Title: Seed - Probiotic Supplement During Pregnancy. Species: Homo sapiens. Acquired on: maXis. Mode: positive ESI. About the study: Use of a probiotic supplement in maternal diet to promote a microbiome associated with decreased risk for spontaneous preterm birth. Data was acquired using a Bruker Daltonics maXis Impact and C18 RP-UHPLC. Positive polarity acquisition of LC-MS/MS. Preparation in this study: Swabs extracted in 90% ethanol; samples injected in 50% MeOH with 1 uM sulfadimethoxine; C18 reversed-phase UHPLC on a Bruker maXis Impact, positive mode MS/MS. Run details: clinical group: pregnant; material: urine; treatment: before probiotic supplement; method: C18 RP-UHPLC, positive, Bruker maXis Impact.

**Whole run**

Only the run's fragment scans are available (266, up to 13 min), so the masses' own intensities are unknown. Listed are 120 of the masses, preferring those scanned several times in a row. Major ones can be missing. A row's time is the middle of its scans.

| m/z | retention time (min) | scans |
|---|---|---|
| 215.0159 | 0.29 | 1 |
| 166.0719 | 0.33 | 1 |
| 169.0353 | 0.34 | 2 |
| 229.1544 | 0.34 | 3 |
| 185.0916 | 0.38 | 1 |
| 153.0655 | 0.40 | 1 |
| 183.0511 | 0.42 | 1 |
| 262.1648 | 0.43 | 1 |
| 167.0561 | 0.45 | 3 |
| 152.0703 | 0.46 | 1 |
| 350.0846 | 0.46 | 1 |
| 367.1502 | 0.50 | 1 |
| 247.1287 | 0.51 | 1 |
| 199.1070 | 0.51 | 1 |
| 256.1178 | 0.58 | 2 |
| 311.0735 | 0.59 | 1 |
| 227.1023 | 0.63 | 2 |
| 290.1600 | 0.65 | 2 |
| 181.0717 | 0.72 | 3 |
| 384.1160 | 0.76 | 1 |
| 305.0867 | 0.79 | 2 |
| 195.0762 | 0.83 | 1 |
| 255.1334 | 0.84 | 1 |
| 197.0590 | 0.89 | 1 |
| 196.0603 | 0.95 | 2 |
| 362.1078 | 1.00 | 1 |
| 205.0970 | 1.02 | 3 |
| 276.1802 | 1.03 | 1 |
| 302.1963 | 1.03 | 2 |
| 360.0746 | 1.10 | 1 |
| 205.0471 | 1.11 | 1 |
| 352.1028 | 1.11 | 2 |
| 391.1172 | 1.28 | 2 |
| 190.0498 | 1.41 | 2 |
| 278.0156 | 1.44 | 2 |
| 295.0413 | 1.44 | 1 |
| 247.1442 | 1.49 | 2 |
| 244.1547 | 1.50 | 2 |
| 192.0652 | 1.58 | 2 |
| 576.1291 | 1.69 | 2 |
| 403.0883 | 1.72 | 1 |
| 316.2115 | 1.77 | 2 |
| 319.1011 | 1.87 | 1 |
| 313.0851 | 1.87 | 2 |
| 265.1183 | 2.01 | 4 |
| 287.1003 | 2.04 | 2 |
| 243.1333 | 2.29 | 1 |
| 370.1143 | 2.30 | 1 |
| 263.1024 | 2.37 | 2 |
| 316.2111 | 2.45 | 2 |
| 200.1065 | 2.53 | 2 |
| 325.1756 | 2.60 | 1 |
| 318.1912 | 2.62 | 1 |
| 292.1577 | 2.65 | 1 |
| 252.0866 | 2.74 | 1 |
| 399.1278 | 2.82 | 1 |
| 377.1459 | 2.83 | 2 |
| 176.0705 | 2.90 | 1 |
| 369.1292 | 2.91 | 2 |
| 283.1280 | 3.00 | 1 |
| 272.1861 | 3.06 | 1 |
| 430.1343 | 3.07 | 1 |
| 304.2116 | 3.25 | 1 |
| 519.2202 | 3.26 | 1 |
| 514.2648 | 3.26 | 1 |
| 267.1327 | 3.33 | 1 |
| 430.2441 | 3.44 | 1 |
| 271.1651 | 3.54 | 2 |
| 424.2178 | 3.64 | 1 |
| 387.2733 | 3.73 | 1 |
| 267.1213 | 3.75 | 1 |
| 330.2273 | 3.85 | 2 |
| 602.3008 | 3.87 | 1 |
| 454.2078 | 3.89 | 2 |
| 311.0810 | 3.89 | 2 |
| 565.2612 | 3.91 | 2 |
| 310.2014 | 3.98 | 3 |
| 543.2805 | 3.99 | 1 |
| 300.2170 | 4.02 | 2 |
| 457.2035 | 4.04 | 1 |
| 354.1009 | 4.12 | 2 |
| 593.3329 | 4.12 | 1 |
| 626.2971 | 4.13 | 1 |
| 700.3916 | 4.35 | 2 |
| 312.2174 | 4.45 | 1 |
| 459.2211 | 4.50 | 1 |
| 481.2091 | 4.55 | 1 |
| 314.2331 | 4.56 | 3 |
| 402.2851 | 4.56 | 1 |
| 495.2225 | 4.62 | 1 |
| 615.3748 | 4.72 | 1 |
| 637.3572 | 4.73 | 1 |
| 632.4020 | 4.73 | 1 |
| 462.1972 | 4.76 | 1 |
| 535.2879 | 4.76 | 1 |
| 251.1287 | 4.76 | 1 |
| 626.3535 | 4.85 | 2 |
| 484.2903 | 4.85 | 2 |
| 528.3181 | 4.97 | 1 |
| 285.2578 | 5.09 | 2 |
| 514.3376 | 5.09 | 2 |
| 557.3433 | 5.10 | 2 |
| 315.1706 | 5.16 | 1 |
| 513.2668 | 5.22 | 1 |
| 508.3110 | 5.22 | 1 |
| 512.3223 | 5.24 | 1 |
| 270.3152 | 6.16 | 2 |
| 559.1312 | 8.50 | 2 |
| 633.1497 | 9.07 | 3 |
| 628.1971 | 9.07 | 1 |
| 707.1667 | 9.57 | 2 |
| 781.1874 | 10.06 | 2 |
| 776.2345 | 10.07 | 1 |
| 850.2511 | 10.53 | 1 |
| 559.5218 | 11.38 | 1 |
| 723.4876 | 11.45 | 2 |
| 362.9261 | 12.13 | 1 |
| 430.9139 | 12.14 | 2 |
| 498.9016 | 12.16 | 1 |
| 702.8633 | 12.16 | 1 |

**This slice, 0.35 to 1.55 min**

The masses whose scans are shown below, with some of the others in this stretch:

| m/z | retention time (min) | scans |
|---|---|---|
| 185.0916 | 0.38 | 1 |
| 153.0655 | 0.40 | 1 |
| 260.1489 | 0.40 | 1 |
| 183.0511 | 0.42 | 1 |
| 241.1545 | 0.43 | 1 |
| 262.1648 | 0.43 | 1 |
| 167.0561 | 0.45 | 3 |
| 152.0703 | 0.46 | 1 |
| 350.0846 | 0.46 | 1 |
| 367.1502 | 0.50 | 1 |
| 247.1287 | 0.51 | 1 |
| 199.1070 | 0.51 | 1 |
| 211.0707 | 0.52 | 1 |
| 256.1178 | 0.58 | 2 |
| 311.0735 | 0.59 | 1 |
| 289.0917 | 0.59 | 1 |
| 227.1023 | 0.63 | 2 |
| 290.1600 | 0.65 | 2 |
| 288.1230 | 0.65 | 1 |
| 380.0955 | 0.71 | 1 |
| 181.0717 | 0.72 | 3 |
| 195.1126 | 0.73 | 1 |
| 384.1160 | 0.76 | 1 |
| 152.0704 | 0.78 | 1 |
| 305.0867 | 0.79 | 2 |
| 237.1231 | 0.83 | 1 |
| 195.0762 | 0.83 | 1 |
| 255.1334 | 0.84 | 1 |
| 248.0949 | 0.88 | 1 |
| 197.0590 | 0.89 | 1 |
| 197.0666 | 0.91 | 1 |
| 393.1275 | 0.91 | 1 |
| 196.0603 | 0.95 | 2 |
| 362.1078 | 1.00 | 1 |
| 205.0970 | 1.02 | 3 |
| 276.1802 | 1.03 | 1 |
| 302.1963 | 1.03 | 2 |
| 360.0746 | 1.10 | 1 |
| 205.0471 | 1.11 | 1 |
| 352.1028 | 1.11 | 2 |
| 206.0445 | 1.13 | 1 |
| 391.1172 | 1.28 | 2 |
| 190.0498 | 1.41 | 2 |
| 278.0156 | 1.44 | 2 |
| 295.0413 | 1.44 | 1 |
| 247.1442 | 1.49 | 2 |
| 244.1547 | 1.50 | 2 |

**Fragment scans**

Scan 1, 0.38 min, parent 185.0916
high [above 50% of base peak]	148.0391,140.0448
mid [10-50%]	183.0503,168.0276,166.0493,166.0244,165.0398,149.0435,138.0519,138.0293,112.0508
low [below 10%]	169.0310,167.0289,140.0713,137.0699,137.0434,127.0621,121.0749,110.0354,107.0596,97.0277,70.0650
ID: Ion formula probably C8H13N2O3+. Much of the strong signal is not assigned to this ion.

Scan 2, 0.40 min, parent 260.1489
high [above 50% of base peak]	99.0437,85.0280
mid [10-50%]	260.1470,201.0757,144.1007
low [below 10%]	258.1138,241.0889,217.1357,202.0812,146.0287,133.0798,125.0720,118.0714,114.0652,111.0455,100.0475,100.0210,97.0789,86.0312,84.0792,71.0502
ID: Fragments are those of a acylcarnitine. Mass fits CAR 5:1;O, C12H21NO5, as [M+H]+.
Peak formulas, by exact mass:
85.0280 C4H5O2+
99.0437 C5H7O2+
144.1007 C7H14NO2+
201.0757 C9H13O5+ (loss of C3H9N)
260.1470 C12H22NO5+ (precursor)

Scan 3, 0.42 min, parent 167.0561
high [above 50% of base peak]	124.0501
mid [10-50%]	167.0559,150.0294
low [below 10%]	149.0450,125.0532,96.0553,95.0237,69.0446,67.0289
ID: Composition C6H7N4O2+; not identified further.
Peak formulas, by exact mass:
96.0553 C4H6N3+ (loss of C2HNO2)
124.0501 C5H6N3O+ (loss of HNCO)
149.0450 C6H5N4O+ (loss of H2O)
150.0294 C6H4N3O2+ (loss of NH3)
167.0559 C6H7N4O2+ (precursor)

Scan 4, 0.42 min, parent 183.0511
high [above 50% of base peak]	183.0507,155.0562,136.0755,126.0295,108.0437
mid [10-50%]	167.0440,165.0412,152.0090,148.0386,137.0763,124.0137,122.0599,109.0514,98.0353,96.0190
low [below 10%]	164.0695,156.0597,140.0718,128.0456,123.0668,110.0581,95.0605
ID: Ion C6H7N4O3+, likely [M+H]+ of C6H6N4O3; structure open. Likely class: Imidazopyrimidines.
Peak formulas, by exact mass:
95.0605 C5H7N2+ (loss of CN2O3)
96.0190 C3H2N3O+ (loss of C3H5NO2)
98.0353 C3H4N3O+ (loss of C3H3NO2)
109.0514 C4H5N4+ (loss of C2H2O3)
124.0137 C4H2N3O2+ (loss of C2H5NO)
126.0295 C4H4N3O2+ (loss of C2H3NO)
128.0456 C4H6N3O2+ (loss of C2HNO)
155.0562 C5H7N4O2+ (loss of CO)
183.0507 C6H7N4O3+ (precursor)
Structure candidates for C6H6N4O3 [M+H]+, most likely first:
0.48 1-methyluric acid, Cn1c(=O)[nH]c2[nH]c(=O)[nH]c2c1=O
0.13 CN1C(=O)NC(=N)C(=NC=O)C1=O
0.05 2-methoxy-7,9-dihydro-1H-purine-6,8-dione, COc1nc2[nH]c(=O)[nH]c2c(=O)[nH]1
0.34 not listed

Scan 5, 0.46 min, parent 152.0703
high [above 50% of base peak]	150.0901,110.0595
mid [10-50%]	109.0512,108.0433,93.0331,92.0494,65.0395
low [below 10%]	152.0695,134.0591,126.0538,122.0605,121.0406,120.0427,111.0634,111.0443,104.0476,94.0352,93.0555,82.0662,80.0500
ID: [M+H]+ of C8H9NO2: Acetaminophen, CC(=O)Nc1ccc(O)cc1.
Peak formulas, by exact mass:
80.0500 C5H6N+ (loss of C3H4O2)
92.0494 C6H6N+ (loss of C2H4O2)
93.0331 C6H5O+ (piece *c1ccc(O)cc1)
108.0433 C6H6NO+ (loss of C2H4O)
109.0512 C6H7NO+•
110.0595 C6H8NO+ (loss of C2H2O)
111.0443 C6H7O2+ (loss of C2H3N)
122.0605 C7H8NO+ (loss of CH2O)
126.0538 C6H8NO2+ (loss of C2H2)
134.0591 C8H8NO+ (loss of H2O)
152.0695 C8H10NO2+ (precursor)
Structure candidates for C8H9NO2 [M+H]+, most likely first:
0.91 Acetaminophen, CC(=O)Nc1ccc(O)cc1
0.09 not listed

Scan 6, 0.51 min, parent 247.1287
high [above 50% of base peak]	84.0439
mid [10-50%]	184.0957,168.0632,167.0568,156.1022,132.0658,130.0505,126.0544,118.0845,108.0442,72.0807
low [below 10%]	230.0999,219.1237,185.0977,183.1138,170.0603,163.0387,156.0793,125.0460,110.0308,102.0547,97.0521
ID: Ion C10H19N2O5+, likely [M+H]+ of C10H18N2O5; structure open. Likely class: Carboxylic acids and derivatives.
Peak formulas, by exact mass:
72.0807 C4H10N+
84.0439 C4H6NO+
102.0547 C4H8NO2+
108.0442 C6H6NO+
126.0544 C6H8NO2+
130.0505 C5H8NO3+
132.0658 C5H10NO3+
156.1022 C8H14NO2+ (loss of C2H5NO3)
167.0568 C8H9NO3+•
184.0957 C9H14NO3+ (loss of CH5NO2)
Structure candidates for C10H18N2O5 [M+H]+, most likely first:
0.23 gamma-glutamylvaline, CC(C)C(NC(=O)CCC(N)C(=O)O)C(=O)O
0.04 2-amino-5-[[(1S)-1-carboxybutyl]amino]-5-oxopentanoic acid, CCCC(NC(=O)CCC(N)C(=O)O)C(=O)O
0.73 not listed

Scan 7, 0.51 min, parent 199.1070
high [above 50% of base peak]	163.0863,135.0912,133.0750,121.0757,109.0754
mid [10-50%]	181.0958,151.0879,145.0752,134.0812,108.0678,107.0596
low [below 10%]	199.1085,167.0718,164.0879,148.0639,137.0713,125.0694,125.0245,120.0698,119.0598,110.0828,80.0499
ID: Ion C9H15N2O3+, likely [M+H]+ of C9H14N2O3; structure open. Likely class: Diazines.
Peak formulas, by exact mass:
80.0499 C5H6N+
107.0596 C6H7N2+ (loss of C3H8O3)
108.0678 C6H8N2+•
109.0754 C6H9N2+ (loss of C3H6O3)
119.0598 C7H7N2+
121.0757 C7H9N2+ (loss of C2H6O3)
133.0750 C8H9N2+
135.0912 C8H11N2+ (loss of CH2O2 + H2O)
137.0713 C7H9N2O+ (loss of C2H6O2)
145.0752 C9H9N2+ (loss of 3 H2O)
163.0863 C9H11N2O+ (loss of 2 H2O)
181.0958 C9H13N2O2+ (loss of H2O)
199.1085 C9H15N2O3+ (precursor)
Structure candidates for C9H14N2O3 [M+H]+, most likely first:
0.36 2-Methyl-3-(2',3',4'-trihydroxybutyl)pyrazine, Cc1nccnc1CC(O)C(O)CO
0.17 4-(6-methylpyrazin-2-yl)butane-1,2,3-triol, Cc1cncc(CC(O)C(O)CO)n1
0.47 not listed

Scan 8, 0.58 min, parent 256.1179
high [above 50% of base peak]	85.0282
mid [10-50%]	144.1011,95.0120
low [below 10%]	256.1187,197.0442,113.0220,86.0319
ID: [M+H]+ of C12H17NO5; best candidate, uncertain: 2-furoylcarnitine, C[N+](C)(C)CC(CC(=O)[O-])OC(=O)c1ccco1.
Peak formulas, by exact mass:
85.0282 C4H5O2+
95.0120 C5H3O2+
144.1011 C7H14NO2+
256.1187 C12H18NO5+ (precursor)
Structure candidates for C12H17NO5 [M+H]+, most likely first:
0.63 2-furoylcarnitine, C[N+](C)(C)CC(CC(=O)[O-])OC(=O)c1ccco1
0.37 not listed

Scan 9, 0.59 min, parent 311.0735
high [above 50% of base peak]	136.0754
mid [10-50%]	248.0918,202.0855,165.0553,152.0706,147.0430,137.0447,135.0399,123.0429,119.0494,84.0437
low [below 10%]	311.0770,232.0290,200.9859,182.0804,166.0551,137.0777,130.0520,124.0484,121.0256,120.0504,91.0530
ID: Ion formula probably C12H16NaO8+.

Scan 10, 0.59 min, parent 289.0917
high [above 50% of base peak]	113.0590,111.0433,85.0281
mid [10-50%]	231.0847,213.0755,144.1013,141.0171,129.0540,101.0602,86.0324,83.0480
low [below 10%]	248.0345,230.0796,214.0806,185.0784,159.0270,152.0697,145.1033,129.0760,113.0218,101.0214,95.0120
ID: Composition C12H17O8+; not identified further.
Peak formulas, by exact mass:
83.0480 C5H7O+
85.0281 C4H5O2+
95.0120 C5H3O2+
101.0602 C5H9O2+
111.0433 C6H7O2+
113.0590 C6H9O2+
129.0540 C6H9O3+
141.0171 C6H5O4+
213.0755 C10H13O5+ (loss of C2H4O3)
231.0847 C10H15O6+ (loss of C2H2O2)

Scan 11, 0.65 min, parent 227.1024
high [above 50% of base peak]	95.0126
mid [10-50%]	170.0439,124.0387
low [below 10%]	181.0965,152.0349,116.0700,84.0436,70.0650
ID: Ion C10H15N2O4+, likely [M+H]+ of C10H14N2O4; structure open. Likely class: Carboxylic acids and derivatives.
Peak formulas, by exact mass:
84.0436 C4H6NO+
95.0126 C5H3O2+
124.0387 C6H6NO2+
170.0439 C7H8NO4+ (loss of C3H7N)
181.0965 C9H13N2O2+ (loss of CH2O2)
Structure candidates for C10H14N2O4 [M+H]+, most likely first:
0.18 N-[2-(3-hydroxypropylamino)-2-oxoethyl]furan-2-carboxamide, O=C(CNC(=O)c1ccco1)NCCCO
0.82 not listed

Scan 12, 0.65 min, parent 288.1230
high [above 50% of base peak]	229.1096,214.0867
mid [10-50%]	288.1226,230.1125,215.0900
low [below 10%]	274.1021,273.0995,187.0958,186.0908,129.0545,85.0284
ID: Composition C16H18NO4+; not identified further.
Peak formulas, by exact mass:
85.0284 C4H5O2+
186.0908 C12H12NO+
214.0867 C13H12NO2+ (loss of C3H6O2)
229.1096 C14H15NO2+•
288.1226 C16H18NO4+ (precursor)

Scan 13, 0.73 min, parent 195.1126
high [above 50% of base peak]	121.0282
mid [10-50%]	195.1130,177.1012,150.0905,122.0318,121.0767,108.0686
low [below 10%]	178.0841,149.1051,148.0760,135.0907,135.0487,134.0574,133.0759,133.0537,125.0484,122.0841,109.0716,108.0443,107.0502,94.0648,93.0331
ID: Ion C10H15N2O2+, likely [M+H]+ of C10H14N2O2; structure open.
Peak formulas, by exact mass:
93.0331 C6H5O+
94.0648 C6H8N+
108.0443 C6H6NO+ (loss of C4H9NO)
108.0686 C6H8N2+•
121.0282 C7H5O2+ (loss of C3H10N2)
133.0759 C8H9N2+ (loss of C2H6O2)
135.0907 C8H11N2+ (loss of C2H4O2)
148.0760 C9H10NO+ (loss of CH5NO)
150.0905 C9H12NO+ (loss of CH3NO)
177.1012 C10H13N2O+ (loss of H2O)
195.1130 C10H15N2O2+ (precursor)

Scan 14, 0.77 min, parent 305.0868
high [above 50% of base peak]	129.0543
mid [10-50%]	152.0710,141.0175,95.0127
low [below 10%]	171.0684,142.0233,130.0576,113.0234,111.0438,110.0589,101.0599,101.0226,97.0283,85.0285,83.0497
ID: Ion C12H17O9+, likely [M+H]+ of C12H16O9; structure open. Likely class: Organooxygen compounds.
Peak formulas, by exact mass:
85.0285 C4H5O2+
95.0127 C5H3O2+
101.0599 C5H9O2+
111.0438 C6H7O2+
113.0234 C5H5O3+
129.0543 C6H9O3+
141.0175 C6H5O4+
Structure candidates for C12H16O9 [M+H]+, most likely first:
0.16 CC1=C(OC2OC(C(=O)O)C(O)C(O)C2O)C(=O)C(C)O1 (in silico)
0.84 not listed

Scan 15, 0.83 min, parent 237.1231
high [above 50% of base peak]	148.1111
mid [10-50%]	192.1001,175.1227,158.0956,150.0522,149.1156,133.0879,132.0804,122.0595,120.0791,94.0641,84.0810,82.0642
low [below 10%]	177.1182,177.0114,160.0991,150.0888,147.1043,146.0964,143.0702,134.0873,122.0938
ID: Composition C12H17N2O3+; not identified further.
Peak formulas, by exact mass:
82.0642 C5H8N+
84.0810 C5H10N+
94.0641 C6H8N+
122.0595 C7H8NO+
132.0804 C9H10N+
143.0702 C7H11O3+ (loss of C5H6N2)
146.0964 C10H12N+ (loss of C2H5NO3)
148.1111 C10H14N+ (loss of C2H3NO3)
158.0956 C11H12N+ (loss of CH5NO3)
175.1227 C11H15N2+ (loss of CH2O3)

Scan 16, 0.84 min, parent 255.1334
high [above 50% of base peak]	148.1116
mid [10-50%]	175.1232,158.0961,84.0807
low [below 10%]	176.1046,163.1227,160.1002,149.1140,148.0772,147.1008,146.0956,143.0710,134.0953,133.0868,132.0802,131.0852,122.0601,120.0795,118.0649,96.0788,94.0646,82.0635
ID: Ion C12H19N2O4+, likely [M+H]+ of C12H18N2O4; structure open.
Peak formulas, by exact mass:
84.0807 C5H10N+
94.0646 C6H8N+
120.0795 C8H10N+
122.0601 C7H8NO+
132.0802 C9H10N+
134.0953 C9H12N+
146.0956 C10H12N+
148.1116 C10H14N+
158.0961 C11H12N+
163.1227 C10H15N2+ (loss of C2H4O4)
175.1232 C11H15N2+ (loss of CH4O4)

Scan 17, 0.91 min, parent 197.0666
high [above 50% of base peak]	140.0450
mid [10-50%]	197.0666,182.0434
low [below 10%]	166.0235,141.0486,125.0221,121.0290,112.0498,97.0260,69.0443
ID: Level 2: 1,7-dimethyluric acid | C7H8N4O3 | [M+H]+ | Cn1c(=O)[nH]c2[nH]c(=O)n(C)c2c1=O. Compound class: Imidazopyrimidines.
Peak formulas, by exact mass:
69.0443 C3H5N2+
112.0498 C4H6N3O+ (loss of C3H3NO2)
140.0450 C5H6N3O2+ (loss of C2H3NO)
166.0235 C6H4N3O3+ (loss of CH5N)
182.0434 C6H6N4O3+•
197.0666 C7H9N4O3+ (precursor)

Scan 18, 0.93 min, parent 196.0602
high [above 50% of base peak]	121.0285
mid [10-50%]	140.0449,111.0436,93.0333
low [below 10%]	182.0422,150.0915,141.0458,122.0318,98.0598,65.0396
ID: Composition C9H10NO4+; not identified further.
Peak formulas, by exact mass:
93.0333 C6H5O+
98.0598 C5H8NO+ (loss of C4H2O3)
111.0436 C6H7O2+ (loss of C3H3NO2)
121.0285 C7H5O2+ (loss of C2H5NO2)

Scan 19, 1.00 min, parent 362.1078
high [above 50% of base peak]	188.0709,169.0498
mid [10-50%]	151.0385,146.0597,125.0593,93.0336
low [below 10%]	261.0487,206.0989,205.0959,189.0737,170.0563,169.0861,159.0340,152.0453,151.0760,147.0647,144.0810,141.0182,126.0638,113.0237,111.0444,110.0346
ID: Composition C14H20NO10+; not identified further.
Peak formulas, by exact mass:
93.0336 C6H5O+
111.0444 C6H7O2+
113.0237 C5H5O3+
125.0593 C7H9O2+
141.0182 C6H5O4+
151.0385 C8H7O3+
169.0498 C8H9O4+
188.0709 C11H10NO2+

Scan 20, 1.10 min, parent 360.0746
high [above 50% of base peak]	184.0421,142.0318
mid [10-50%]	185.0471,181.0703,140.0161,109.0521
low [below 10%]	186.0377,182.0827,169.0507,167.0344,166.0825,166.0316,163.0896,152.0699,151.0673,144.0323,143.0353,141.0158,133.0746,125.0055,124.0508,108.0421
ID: Ion C14H18NO8S+, likely [M+H]+ of C14H17NO8S; structure open. Likely class: Organooxygen compounds.
Peak formulas, by exact mass:
109.0521 C6H7NO+•
140.0161 C6H6NOS+
142.0318 C6H8NOS+
152.0699 C8H10NO2+
166.0316 C8H8NOS+
181.0703 C6H13O6+
184.0421 C8H10NO2S+
186.0377 C11H8NS+

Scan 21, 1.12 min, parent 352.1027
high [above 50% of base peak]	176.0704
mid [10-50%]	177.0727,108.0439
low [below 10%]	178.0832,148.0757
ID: Ion formula probably C16H18NO8+.
Peak formulas, by exact mass:
108.0439 C6H6NO+
148.0757 C9H10NO+
176.0704 C10H10NO2+

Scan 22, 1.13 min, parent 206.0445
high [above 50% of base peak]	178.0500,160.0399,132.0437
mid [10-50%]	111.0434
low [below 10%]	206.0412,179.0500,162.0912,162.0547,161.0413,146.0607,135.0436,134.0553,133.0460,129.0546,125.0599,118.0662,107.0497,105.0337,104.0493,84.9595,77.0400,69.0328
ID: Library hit: xanthurenic acid; C10H7NO4; [M+H]+; O=C(O)c1cc(O)c2cccc(O)c2n1. (Quinolines and derivatives).
Peak formulas, by exact mass:
104.0493 C7H6N+
132.0437 C8H6NO+ (loss of C2H2O3)
178.0500 C9H8NO3+ (loss of CO)

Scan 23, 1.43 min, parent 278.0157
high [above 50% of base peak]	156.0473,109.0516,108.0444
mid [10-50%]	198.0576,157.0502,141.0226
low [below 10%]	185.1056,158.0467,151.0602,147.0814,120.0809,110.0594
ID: Ion C9H12NO5S2+, likely [M+H]+ of C9H11NO5S2; structure open. Likely class: Organic sulfuric acids and derivatives.
Peak formulas, by exact mass:
108.0444 C6H6NO+
109.0516 C6H7NO+•
110.0594 C6H8NO+
120.0809 C8H10N+
156.0473 C7H10NOS+
198.0576 C9H12NO2S+ (loss of SO3)
Structure candidates for C9H11NO5S2 [M+H]+, most likely first:
0.40 3-(methylthio)acetaminophen sulfate, CSc1cc(NC(C)=O)ccc1OS(=O)(=O)O
0.60 not listed

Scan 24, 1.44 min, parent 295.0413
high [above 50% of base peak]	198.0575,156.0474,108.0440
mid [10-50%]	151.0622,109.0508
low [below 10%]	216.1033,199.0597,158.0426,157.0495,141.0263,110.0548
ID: Appears at about the same time as scan 23, and the two masses fit one molecule, C9H11NO5S2, as [M+H]+ there and [M+NH4]+ here. [M+NH4]+ of C9H11NO5S2; best candidate, uncertain: 3-(methylthio)acetaminophen sulfate, CSc1cc(NC(C)=O)ccc1OS(=O)(=O)O. Likely class: Organic sulfuric acids and derivatives.
Peak formulas, by exact mass:
108.0440 C6H6NO+
151.0622 C8H9NO2+•
156.0474 C7H10NOS+
198.0575 C9H12NO2S+ (loss of H3NO3S)
Structure candidates for C9H11NO5S2 [M+NH4]+, most likely first:
0.68 3-(methylthio)acetaminophen sulfate, CSc1cc(NC(C)=O)ccc1OS(=O)(=O)O
0.32 not listed

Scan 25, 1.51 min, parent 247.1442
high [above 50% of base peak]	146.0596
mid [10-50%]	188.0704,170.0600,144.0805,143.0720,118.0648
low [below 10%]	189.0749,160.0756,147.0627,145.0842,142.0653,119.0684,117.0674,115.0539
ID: Composition C14H19N2O2+; not identified further. Likely class: Carboxylic acids and derivatives.
Peak formulas, by exact mass:
118.0648 C8H8N+
142.0653 C10H8N+
143.0720 C10H9N+•
144.0805 C10H10N+
146.0596 C9H8NO+
170.0600 C11H8NO+
188.0704 C11H10NO2+ (loss of C3H9N)

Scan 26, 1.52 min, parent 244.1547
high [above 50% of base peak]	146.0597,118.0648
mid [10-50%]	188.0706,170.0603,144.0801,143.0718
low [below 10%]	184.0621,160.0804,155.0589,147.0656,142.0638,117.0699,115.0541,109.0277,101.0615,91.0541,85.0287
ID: Composition C12H22NO4+; not identified further. Likely class: Fatty Acyls.
Peak formulas, by exact mass:
85.0287 C4H5O2+
91.0541 C7H7+
109.0277 C6H5O2+
118.0648 C8H8N+
143.0718 C10H9N+•
144.0801 C10H10N+
146.0597 C9H8NO+

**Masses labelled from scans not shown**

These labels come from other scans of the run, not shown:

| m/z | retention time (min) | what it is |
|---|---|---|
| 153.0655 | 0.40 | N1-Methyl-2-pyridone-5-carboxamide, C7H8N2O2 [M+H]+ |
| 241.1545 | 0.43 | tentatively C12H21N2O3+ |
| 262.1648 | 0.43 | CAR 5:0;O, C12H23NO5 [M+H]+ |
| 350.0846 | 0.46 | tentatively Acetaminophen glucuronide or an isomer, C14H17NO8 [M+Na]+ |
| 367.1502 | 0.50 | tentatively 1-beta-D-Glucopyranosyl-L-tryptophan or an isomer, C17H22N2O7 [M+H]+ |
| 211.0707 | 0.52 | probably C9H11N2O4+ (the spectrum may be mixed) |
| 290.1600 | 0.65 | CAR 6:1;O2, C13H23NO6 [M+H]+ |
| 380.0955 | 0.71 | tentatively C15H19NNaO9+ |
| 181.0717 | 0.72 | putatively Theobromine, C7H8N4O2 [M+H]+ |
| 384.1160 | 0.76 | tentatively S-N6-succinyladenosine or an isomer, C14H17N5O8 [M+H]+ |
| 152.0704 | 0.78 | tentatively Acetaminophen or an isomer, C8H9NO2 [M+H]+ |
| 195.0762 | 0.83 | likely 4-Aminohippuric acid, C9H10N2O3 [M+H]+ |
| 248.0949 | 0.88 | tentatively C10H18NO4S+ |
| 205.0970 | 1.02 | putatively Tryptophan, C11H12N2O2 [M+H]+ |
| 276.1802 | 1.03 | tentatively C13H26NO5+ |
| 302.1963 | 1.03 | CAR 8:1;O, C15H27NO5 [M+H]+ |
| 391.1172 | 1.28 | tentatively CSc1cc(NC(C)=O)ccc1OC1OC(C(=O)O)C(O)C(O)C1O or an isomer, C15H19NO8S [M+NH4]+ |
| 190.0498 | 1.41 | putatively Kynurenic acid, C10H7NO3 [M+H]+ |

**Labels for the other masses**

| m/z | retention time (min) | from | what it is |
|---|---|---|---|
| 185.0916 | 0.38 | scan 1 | tentatively C8H13N2O3+ (the spectrum may be mixed) |
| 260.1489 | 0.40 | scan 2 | CAR 5:1;O, C12H21NO5 [M+H]+ |
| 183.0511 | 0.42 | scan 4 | probably C6H6N4O3 [M+H]+ |
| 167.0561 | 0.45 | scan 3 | C6H7N4O2+ |
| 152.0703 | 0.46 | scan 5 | Acetaminophen, C8H9NO2 [M+H]+ |
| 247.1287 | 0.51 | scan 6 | probably C10H18N2O5 [M+H]+ |
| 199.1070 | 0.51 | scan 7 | probably C9H14N2O3 [M+H]+ |
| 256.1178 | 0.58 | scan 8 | tentatively 2-furoylcarnitine, C12H17NO5 [M+H]+ |
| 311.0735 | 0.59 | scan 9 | tentatively C12H16NaO8+ |
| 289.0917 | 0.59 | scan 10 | C12H17O8+ |
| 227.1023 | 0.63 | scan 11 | probably C10H14N2O4 [M+H]+ |
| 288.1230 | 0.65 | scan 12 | C16H18NO4+ |
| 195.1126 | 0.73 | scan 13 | probably C10H14N2O2 [M+H]+ |
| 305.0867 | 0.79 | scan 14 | probably C12H16O9 [M+H]+ |
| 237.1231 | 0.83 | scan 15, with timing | probably [M+H-H2O]+ of the molecule that gives 255.1334 (C12H18N2O4) |
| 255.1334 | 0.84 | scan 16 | probably C12H18N2O4 [M+H]+ |
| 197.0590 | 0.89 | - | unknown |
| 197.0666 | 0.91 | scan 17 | putatively 1,7-dimethyluric acid, C7H8N4O3 [M+H]+ |
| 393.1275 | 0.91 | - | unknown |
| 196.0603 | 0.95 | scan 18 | C9H10NO4+ |
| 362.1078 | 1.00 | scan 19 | C14H20NO10+ |
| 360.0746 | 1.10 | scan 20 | probably C14H17NO8S [M+H]+ |
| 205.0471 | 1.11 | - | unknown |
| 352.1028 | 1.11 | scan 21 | tentatively C16H18NO8+ |
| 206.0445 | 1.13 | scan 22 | putatively xanthurenic acid, C10H7NO4 [M+H]+ |
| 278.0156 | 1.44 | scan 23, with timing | probably [M+H]+ of the molecule that gives 295.0413 (tentatively 3-(methylthio)acetaminophen sulfate) |
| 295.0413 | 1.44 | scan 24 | tentatively 3-(methylthio)acetaminophen sulfate, C9H11NO5S2 [M+NH4]+ |
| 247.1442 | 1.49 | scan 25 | C14H19N2O2+ |
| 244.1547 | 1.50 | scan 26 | C12H22NO4+ |

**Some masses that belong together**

- At 0.84 min, 2 masses probably come from one molecule, C12H18N2O4: 255.1334 [M+H]+ and 237.1231 [M+H-H2O]+.
- At 1.44 min, 2 masses probably come from one molecule, tentatively 3-(methylthio)acetaminophen sulfate (C9H11NO5S2): 295.0413 [M+NH4]+ and 278.0156 [M+H]+.